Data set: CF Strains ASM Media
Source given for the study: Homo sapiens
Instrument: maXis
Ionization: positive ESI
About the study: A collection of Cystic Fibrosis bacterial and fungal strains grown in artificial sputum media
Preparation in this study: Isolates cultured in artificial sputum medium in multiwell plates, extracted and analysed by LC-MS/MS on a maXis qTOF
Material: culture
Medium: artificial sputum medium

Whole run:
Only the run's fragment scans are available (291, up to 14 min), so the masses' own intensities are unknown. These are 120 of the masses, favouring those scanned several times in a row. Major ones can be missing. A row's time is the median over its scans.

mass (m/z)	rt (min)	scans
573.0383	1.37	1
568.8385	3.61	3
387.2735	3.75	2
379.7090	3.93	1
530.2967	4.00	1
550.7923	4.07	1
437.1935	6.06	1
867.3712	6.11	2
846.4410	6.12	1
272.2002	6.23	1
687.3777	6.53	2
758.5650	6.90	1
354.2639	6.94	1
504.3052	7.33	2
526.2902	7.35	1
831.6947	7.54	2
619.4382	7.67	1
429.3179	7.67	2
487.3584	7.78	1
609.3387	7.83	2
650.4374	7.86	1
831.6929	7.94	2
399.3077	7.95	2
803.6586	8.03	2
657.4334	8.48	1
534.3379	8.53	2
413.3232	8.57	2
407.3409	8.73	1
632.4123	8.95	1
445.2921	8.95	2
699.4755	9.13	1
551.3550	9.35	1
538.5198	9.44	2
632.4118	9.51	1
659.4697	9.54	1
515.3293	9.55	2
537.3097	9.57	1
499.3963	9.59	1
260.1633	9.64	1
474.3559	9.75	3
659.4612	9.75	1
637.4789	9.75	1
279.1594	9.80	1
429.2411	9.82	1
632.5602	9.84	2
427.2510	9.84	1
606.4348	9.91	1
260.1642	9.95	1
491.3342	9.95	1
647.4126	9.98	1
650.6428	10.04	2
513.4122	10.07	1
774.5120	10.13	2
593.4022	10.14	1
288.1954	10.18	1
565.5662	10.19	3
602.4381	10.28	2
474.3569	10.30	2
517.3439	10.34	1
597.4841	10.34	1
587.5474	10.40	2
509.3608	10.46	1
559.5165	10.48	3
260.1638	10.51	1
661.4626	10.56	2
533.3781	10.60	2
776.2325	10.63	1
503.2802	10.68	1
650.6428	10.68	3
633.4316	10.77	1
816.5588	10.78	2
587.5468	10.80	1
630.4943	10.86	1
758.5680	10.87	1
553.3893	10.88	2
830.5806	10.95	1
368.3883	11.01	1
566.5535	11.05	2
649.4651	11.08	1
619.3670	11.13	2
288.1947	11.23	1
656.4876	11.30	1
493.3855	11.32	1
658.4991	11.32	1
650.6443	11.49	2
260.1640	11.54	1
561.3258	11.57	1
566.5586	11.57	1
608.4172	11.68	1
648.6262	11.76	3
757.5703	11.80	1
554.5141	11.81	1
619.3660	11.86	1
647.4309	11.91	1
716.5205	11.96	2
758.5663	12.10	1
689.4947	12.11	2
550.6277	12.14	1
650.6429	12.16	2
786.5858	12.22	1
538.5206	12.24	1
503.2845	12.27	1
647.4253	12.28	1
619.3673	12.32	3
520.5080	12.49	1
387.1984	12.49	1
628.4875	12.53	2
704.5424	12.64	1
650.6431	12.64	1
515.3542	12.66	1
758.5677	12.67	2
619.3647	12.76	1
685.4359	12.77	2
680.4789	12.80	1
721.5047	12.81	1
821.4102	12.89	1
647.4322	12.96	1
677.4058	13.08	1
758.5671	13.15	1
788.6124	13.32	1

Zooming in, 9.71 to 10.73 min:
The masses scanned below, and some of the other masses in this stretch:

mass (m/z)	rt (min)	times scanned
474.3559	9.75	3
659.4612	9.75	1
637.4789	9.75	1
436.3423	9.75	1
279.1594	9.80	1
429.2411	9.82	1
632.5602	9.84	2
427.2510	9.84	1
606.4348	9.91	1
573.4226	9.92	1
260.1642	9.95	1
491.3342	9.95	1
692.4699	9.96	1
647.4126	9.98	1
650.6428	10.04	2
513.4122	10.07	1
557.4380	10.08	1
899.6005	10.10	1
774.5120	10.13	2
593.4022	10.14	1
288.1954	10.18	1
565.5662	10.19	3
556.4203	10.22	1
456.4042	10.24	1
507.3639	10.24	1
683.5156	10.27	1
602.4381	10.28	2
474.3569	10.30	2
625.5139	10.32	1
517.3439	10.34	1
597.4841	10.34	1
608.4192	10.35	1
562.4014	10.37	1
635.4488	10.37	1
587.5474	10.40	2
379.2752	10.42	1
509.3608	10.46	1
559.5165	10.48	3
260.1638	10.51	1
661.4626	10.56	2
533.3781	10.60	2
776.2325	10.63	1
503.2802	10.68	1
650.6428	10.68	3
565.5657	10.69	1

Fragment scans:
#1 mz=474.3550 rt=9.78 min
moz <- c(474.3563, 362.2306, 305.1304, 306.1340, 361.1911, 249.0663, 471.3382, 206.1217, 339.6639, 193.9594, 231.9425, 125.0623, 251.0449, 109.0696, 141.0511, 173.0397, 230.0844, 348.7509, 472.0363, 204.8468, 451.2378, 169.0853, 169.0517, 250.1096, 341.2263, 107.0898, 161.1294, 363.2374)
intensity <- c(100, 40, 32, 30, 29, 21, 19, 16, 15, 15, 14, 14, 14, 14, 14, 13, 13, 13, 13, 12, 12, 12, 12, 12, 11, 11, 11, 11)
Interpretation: Ion formula probably C29H48NO4+. A better scan would help confirm this. Some main peaks are unassigned, so the spectrum may be mixed.

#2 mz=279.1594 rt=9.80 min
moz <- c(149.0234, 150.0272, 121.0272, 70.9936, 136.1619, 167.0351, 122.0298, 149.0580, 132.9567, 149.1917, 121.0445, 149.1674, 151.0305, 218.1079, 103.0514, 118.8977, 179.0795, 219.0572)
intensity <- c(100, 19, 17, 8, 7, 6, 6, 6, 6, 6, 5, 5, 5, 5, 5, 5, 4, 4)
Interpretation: C16H23O4+; most likely C16H22O4 as [M+H]+. No structure assigned. Estimated probability 0.83.
Assigned peaks:
  121.0272 = C7H5O2+
  149.0234 = C8H5O3+
  167.0351 = C8H7O4+
Possible structures for C16H22O4 [M+H]+ (probability):
  Diisobutyl phthalate, CC(C)COC(=O)c1ccccc1C(=O)OCC(C)C (11%)
  Dibutyl phthalate, CCCCOC(=O)c1ccccc1C(=O)OCCCC (4%)
  Octyl hydrogen phthalate, CCCCCCCCOC(=O)c1ccccc1C(=O)O (3%)
  not listed (82%)

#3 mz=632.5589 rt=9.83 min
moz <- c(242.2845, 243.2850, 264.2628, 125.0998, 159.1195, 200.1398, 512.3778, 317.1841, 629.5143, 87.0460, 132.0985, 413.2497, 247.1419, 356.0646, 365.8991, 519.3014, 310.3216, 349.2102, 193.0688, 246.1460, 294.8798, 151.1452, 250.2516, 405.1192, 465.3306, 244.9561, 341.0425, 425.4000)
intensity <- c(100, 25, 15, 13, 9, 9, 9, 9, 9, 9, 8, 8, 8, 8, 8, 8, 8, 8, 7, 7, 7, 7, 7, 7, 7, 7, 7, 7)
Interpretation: Ion formula probably C40H74NO4+. A better scan would help confirm this. Estimated probability 0.74.
Assigned peaks:
  242.2845 = C16H36N+
  250.2516 = C17H32N+
  425.4000 = C27H53O3+

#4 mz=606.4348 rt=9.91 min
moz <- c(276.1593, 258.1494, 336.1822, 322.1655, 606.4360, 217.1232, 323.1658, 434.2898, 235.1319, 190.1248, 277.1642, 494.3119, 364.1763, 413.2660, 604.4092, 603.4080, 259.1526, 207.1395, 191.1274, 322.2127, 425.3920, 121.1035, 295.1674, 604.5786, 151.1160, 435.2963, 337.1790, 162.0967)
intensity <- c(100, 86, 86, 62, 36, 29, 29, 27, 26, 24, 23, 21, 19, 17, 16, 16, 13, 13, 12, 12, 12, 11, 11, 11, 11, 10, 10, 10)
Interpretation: Candidate ion formulas, none certain: C35H60NO7+, score 0.50.

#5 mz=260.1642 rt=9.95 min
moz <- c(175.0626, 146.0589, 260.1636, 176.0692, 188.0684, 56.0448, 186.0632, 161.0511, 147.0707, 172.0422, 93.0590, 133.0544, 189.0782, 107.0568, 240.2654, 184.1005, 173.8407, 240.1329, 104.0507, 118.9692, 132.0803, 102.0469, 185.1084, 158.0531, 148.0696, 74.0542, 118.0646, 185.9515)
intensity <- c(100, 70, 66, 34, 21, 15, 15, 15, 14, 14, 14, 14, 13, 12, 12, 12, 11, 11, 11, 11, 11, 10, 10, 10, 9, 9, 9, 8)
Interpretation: Tentatively 2-heptyl-3-hydroxy-4(1H)-Quinolone, CCCCCCCc1nc2ccccc2c(O)c1O or a related isomer (C16H21NO2, [M+H]+). Estimated probability 0.57.
Assigned peaks:
  104.0507 = C7H6N+
  118.0646 = C8H8N+
  132.0803 = C9H10N+
  146.0589 = C9H8NO+
  176.0692 = C10H10NO2+
  260.1636 = C16H22NO2+ (precursor)
Possible structures for C16H21NO2 [M+H]+ (probability):
  2-heptyl-3-hydroxy-4(1H)-Quinolone, CCCCCCCc1nc2ccccc2c(O)c1O (42%)
  not listed (58%)

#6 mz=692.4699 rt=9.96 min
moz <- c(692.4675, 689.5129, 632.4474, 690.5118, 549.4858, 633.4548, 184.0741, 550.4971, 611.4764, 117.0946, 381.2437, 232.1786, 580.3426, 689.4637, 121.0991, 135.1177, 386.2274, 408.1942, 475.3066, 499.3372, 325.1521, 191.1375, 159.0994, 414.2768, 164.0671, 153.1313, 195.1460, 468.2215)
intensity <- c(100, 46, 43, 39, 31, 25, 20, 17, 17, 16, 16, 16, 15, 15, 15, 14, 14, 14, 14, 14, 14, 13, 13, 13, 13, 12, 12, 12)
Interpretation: Precursor loses C2H4O2 to 632.4474. Low-mass fragments fit 135.1177 C10H15+.

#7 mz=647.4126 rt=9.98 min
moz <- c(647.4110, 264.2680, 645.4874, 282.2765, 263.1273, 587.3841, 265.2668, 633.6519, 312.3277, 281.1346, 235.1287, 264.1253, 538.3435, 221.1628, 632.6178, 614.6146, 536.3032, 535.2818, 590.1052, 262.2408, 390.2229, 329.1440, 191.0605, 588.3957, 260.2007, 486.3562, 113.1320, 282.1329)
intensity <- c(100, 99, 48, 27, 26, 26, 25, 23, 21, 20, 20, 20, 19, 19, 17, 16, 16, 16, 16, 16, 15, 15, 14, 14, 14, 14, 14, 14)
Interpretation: Low-mass fragments fit 113.1320 C8H17+.

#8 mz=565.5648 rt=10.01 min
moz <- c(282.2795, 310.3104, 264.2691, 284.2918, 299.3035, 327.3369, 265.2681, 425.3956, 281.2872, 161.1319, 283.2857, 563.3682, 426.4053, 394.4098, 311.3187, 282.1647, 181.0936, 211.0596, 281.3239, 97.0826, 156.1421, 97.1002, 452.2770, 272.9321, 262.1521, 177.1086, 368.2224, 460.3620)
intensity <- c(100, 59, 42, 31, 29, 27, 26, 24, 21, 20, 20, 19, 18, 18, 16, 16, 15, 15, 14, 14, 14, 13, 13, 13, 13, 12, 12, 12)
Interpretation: Ion formula probably C36H73N2O2+. A better scan would help confirm this. Some main peaks are unassigned, so the spectrum may be mixed.

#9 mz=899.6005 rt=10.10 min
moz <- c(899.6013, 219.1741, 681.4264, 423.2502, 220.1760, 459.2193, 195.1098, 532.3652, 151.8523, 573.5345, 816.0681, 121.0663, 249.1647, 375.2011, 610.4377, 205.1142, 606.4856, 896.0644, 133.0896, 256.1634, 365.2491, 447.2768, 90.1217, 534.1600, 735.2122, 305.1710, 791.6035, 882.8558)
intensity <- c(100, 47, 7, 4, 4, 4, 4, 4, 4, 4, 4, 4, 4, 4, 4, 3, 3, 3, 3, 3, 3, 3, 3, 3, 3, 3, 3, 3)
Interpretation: Ion formula probably C56H83O9+. This ion alone may not settle the call. Estimated probability 0.65.
Assigned peaks:
  219.1741 = C15H23O+
  249.1647 = C19H21+
  365.2491 = C25H33O2+
  375.2011 = C18H31O8+
  423.2502 = C27H35O4+
  447.2768 = C26H39O6+
  459.2193 = C29H31O5+
  791.6035 = C54H79O4+
  899.6013 = C56H83O9+ (precursor)

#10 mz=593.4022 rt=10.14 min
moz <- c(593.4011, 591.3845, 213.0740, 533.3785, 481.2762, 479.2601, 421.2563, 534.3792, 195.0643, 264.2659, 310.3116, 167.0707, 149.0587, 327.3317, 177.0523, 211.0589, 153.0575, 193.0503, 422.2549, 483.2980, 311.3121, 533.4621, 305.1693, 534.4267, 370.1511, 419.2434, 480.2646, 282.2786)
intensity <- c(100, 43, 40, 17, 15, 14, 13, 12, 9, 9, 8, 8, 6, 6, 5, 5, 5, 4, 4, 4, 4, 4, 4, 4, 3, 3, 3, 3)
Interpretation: Ion formula C32H58NaO8+; adduct and structure open. Estimated probability 0.93. Likely class: Carboxylic acids and derivatives.
Assigned peaks:
  167.0707 = C9H11O3+
  177.0523 = C8H10NaO3+
  193.0503 = C10H9O4+
  419.2434 = C22H36NaO6+
  421.2563 = C22H38NaO6+
  479.2601 = C24H40NaO8+
  481.2762 = C24H42NaO8+
  533.3785 = C30H54NaO6+
  593.4011 = C32H58NaO8+ (precursor)

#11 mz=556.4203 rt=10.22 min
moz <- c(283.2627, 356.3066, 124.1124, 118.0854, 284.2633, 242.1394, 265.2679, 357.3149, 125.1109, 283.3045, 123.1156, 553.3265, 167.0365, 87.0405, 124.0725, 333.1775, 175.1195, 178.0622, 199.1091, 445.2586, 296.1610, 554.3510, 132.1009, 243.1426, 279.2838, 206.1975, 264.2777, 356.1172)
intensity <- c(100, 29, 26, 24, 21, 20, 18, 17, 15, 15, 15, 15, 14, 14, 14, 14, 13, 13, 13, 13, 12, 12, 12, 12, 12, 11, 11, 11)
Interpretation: Low-mass fragments fit 124.1124 C8H14N+, 118.0854 C5H12NO2+.

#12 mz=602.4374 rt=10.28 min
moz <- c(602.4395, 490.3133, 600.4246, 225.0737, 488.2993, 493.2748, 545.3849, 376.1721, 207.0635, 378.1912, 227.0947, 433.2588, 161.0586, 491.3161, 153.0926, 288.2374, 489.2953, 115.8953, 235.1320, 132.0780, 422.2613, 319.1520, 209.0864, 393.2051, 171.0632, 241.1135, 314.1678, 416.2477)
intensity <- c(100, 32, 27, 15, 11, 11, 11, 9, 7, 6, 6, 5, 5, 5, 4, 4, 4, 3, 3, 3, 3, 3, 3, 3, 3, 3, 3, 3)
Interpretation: Ion formula probably C34H61NNaO6+. A better scan would help confirm this. Estimated probability 0.70.
Assigned peaks:
  132.0780 = C7H11NNa+
  171.0632 = C6H12NaO4+
  225.0737 = C9H14NaO5+
  376.1721 = C18H27NNaO6+
  378.1912 = C18H29NNaO6+
  433.2588 = C23H38NaO6+
  488.2993 = C26H43NNaO6+
  490.3133 = C26H45NNaO6+
  602.4395 = C34H61NNaO6+ (precursor)

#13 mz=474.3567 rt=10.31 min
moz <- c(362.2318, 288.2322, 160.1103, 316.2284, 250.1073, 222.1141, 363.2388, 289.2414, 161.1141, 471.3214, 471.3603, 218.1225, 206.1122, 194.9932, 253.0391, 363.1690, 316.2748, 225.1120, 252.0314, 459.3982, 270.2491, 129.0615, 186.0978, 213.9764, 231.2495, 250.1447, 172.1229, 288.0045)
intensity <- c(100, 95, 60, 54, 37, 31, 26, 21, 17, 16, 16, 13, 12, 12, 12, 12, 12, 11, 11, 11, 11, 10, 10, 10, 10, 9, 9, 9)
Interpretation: Ion formula probably C29H48NO4+. Estimated probability 0.81. Likely class: Piperidines.
Assigned peaks:
  222.1141 = C12H16NO3+
  225.1120 = C12H17O4+
  250.1073 = C13H16NO4+
  250.1447 = C14H20NO3+
  288.2322 = C19H30NO+
  316.2284 = C20H30NO2+
  362.2318 = C21H32NO4+

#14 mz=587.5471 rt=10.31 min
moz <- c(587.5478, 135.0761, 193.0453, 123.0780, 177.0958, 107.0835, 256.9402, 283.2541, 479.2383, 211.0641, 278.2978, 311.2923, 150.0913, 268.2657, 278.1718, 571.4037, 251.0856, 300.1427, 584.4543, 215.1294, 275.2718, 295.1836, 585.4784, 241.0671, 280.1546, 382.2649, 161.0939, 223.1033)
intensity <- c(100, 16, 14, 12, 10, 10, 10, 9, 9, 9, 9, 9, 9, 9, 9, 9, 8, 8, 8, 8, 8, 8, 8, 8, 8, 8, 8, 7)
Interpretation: Ion formula C36H72N2NaO2+; adduct and structure open. This ion alone may not settle the call.

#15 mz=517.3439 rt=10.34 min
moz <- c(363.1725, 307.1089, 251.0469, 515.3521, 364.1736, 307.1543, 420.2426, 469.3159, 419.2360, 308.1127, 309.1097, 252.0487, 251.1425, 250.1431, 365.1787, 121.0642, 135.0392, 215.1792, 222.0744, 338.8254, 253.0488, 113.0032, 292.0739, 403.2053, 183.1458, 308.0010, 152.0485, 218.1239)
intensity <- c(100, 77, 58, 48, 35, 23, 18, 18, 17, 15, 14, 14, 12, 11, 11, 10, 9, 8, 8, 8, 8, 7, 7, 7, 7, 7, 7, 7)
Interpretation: C31H50O4P+; most likely C31H49O4P as [M+H]+. No structure assigned. A better scan would help confirm this. Estimated probability 0.88.
Assigned peaks:
  121.0642 = C8H9O+
  215.1792 = C16H23+
  251.0469 = C12H12O4P+
  307.1089 = C16H20O4P+
  363.1725 = C20H28O4P+
  403.2053 = C23H32O4P+
  419.2360 = C24H36O4P+
Possible structures for C31H49O4P [M+H]+ (probability):
  CC(C)OP(=O)(Oc1ccc(C(C)(C)C)cc1C(C)(C)C)Oc1ccc(C(C)(C)C)cc1C(C)(C)C (in silico) (13%)
  CCCOP(=O)(Oc1ccc(C(C)(C)C)cc1C(C)(C)C)Oc1ccc(C(C)(C)C)cc1C(C)(C)C (in silico) (6%)
  not listed (81%)

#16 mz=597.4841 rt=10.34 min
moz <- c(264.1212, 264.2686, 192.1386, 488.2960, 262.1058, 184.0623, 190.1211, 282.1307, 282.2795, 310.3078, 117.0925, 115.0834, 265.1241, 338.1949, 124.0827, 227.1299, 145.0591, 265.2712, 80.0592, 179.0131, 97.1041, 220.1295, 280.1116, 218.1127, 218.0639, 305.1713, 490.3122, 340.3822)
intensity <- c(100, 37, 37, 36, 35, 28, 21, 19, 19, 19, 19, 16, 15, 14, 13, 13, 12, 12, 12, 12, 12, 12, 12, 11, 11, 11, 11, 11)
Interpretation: Ion formula probably C34H65N2O6+. This ion alone may not settle the call. Estimated probability 0.50.
Assigned peaks:
  190.1211 = C12H16NO+
  192.1386 = C12H18NO+
  262.1058 = C14H16NO4+
  264.1212 = C14H18NO4+
  264.2686 = C18H34N+
  282.2795 = C18H36NO+
  305.1713 = C13H25N2O6+

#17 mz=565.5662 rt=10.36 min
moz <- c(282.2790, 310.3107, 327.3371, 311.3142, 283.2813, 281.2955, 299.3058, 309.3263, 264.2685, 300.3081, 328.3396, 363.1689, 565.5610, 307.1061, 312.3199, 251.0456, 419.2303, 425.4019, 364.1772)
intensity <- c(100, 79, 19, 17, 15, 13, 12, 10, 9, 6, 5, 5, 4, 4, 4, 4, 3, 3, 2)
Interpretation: [M+H]+ of C36H72N2O2; probably N-[2-(hexadecanoylamino)ethyl]octadecanamide, CCCCCCCCCCCCCCCCCC(=O)NCCNC(=O)CCCCCCCCCCCCCCC or a near isomer. Estimated probability 0.72.
Assigned peaks:
  264.2685 = C18H34N+
  281.2955 = C18H37N2+
  282.2790 = C18H36NO+
  299.3058 = C18H39N2O+
  309.3263 = C20H41N2+
  310.3107 = C20H40NO+
  327.3371 = C20H43N2O+
  565.5610 = C36H73N2O2+ (precursor)

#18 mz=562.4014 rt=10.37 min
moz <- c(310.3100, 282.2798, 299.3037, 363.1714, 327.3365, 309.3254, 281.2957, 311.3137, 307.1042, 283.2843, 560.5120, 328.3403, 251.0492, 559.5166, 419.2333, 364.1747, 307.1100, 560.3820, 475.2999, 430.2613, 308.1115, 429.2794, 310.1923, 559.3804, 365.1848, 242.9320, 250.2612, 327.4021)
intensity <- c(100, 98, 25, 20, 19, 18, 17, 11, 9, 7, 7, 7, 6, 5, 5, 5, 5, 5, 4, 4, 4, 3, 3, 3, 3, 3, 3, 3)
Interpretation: Ion formula probably C33H57NO4P+. Estimated probability 0.52.
Assigned peaks:
  282.2798 = C18H36NO+
  310.3100 = C20H40NO+
  363.1714 = C20H28O4P+
  419.2333 = C24H36O4P+
  475.2999 = C28H44O4P+
Possible structures for C33H53O4P [M+NH4]+ (probability):
  bis(2,4-ditert-butylphenyl) pentyl phosphate, CCCCCOP(=O)(Oc1ccc(C(C)(C)C)cc1C(C)(C)C)Oc1ccc(C(C)(C)C)cc1C(C)(C)C (12%)
  not listed (88%)

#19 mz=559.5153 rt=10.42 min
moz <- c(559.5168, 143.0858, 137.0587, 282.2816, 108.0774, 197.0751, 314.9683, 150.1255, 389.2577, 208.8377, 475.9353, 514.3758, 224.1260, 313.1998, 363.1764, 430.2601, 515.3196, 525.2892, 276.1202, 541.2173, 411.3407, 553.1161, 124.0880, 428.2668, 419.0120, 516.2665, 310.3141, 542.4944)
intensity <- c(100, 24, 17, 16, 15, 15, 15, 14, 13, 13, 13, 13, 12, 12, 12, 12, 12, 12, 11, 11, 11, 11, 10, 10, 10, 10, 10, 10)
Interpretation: Ion formula probably C34H68N2NaO2+. This ion alone may not settle the call.

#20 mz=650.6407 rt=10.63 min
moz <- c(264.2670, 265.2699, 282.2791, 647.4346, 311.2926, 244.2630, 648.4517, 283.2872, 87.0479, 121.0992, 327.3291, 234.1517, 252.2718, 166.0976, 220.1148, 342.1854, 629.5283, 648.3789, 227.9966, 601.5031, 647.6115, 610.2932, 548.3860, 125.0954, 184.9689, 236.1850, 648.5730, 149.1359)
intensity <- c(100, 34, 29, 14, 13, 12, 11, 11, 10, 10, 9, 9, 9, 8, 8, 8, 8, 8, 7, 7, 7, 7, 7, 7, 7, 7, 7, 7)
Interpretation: C42H84NO3+; most likely C42H83NO3 as [M+H]+. No structure assigned. Estimated probability 0.74. Likely class: Sphingolipids.
Assigned peaks:
  125.0954 = C8H13O+
  244.2630 = C15H34NO+
  264.2670 = C18H34N+
  282.2791 = C18H36NO+
  311.2926 = C20H39O2+

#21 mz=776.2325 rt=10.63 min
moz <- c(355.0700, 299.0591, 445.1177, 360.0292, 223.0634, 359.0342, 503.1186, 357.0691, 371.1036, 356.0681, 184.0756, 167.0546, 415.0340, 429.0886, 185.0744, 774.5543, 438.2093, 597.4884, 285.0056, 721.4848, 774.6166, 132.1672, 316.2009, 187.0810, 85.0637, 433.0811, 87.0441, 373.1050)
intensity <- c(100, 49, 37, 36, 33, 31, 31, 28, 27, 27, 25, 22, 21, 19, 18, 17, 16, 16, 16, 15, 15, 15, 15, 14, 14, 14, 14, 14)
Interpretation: Low-mass fragments fit 87.0441 C4H7O2+.

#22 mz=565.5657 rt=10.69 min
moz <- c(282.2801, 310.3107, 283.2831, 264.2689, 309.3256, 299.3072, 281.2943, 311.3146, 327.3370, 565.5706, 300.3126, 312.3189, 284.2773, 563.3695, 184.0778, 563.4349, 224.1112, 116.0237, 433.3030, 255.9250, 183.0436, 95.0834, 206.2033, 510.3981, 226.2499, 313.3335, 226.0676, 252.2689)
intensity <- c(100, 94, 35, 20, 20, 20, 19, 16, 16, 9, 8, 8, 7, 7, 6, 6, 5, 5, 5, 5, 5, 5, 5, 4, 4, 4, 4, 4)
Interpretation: Ion formula probably C36H73N2O2+. Estimated probability 0.57.
Assigned peaks:
  252.2689 = C17H34N+
  264.2689 = C18H34N+
  281.2943 = C18H37N2+
  282.2801 = C18H36NO+
  299.3072 = C18H39N2O+
  309.3256 = C20H41N2+
  310.3107 = C20H40NO+
  327.3370 = C20H43N2O+
  565.5706 = C36H73N2O2+ (precursor)
Possible structures for C36H72N2O2 [M+H]+ (probability):
  N-[2-(hexadecanoylamino)ethyl]octadecanamide, CCCCCCCCCCCCCCCCCC(=O)NCCNC(=O)CCCCCCCCCCCCCCC (20%)
  N-[4-(hexadecanoylamino)butyl]hexadecanamide, CCCCCCCCCCCCCCCC(=O)NCCCCNC(=O)CCCCCCCCCCCCCCC (8%)
  not listed (72%)

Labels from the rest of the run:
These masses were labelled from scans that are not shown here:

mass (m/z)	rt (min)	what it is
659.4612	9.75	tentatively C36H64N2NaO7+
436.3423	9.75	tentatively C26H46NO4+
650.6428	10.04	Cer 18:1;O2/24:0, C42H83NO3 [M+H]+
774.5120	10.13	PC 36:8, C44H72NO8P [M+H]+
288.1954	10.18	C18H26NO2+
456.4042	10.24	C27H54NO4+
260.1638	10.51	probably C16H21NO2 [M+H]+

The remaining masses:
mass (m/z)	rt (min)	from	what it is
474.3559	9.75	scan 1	tentatively C29H48NO4+ (the spectrum may be mixed)
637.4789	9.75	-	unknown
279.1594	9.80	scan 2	probably C16H22O4 [M+H]+
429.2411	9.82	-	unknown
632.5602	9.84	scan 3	tentatively C40H74NO4+
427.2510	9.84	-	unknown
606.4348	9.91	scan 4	unknown
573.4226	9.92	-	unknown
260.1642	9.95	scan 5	tentatively 2-heptyl-3-hydroxy-4(1H)-Quinolone or an isomer, C16H21NO2 [M+H]+
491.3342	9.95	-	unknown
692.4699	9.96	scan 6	unknown
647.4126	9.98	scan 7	unknown
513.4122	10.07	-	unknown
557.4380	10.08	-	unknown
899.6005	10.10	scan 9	tentatively C56H83O9+
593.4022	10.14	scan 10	C32H58NaO8+
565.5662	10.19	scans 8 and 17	likely N-[2-(hexadecanoylamino)ethyl]octadecanamide or an isomer, C36H72N2O2 [M+H]+, usually a lab contaminant
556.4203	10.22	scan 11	unknown
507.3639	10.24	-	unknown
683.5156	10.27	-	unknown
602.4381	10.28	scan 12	tentatively C34H61NNaO6+
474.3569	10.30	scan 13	tentatively C29H48NO4+
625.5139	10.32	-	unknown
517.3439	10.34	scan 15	probably C31H49O4P [M+H]+
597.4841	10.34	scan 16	tentatively C34H65N2O6+
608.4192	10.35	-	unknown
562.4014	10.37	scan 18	tentatively C33H57NO4P+
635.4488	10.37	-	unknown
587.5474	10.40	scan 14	probably C36H72N2NaO2+
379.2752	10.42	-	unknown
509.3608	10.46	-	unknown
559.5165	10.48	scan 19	tentatively C34H68N2NaO2+
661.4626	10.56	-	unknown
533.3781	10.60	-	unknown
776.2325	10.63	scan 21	unknown
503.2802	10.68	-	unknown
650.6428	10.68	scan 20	probably C42H83NO3 [M+H]+
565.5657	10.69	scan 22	tentatively C36H73N2O2+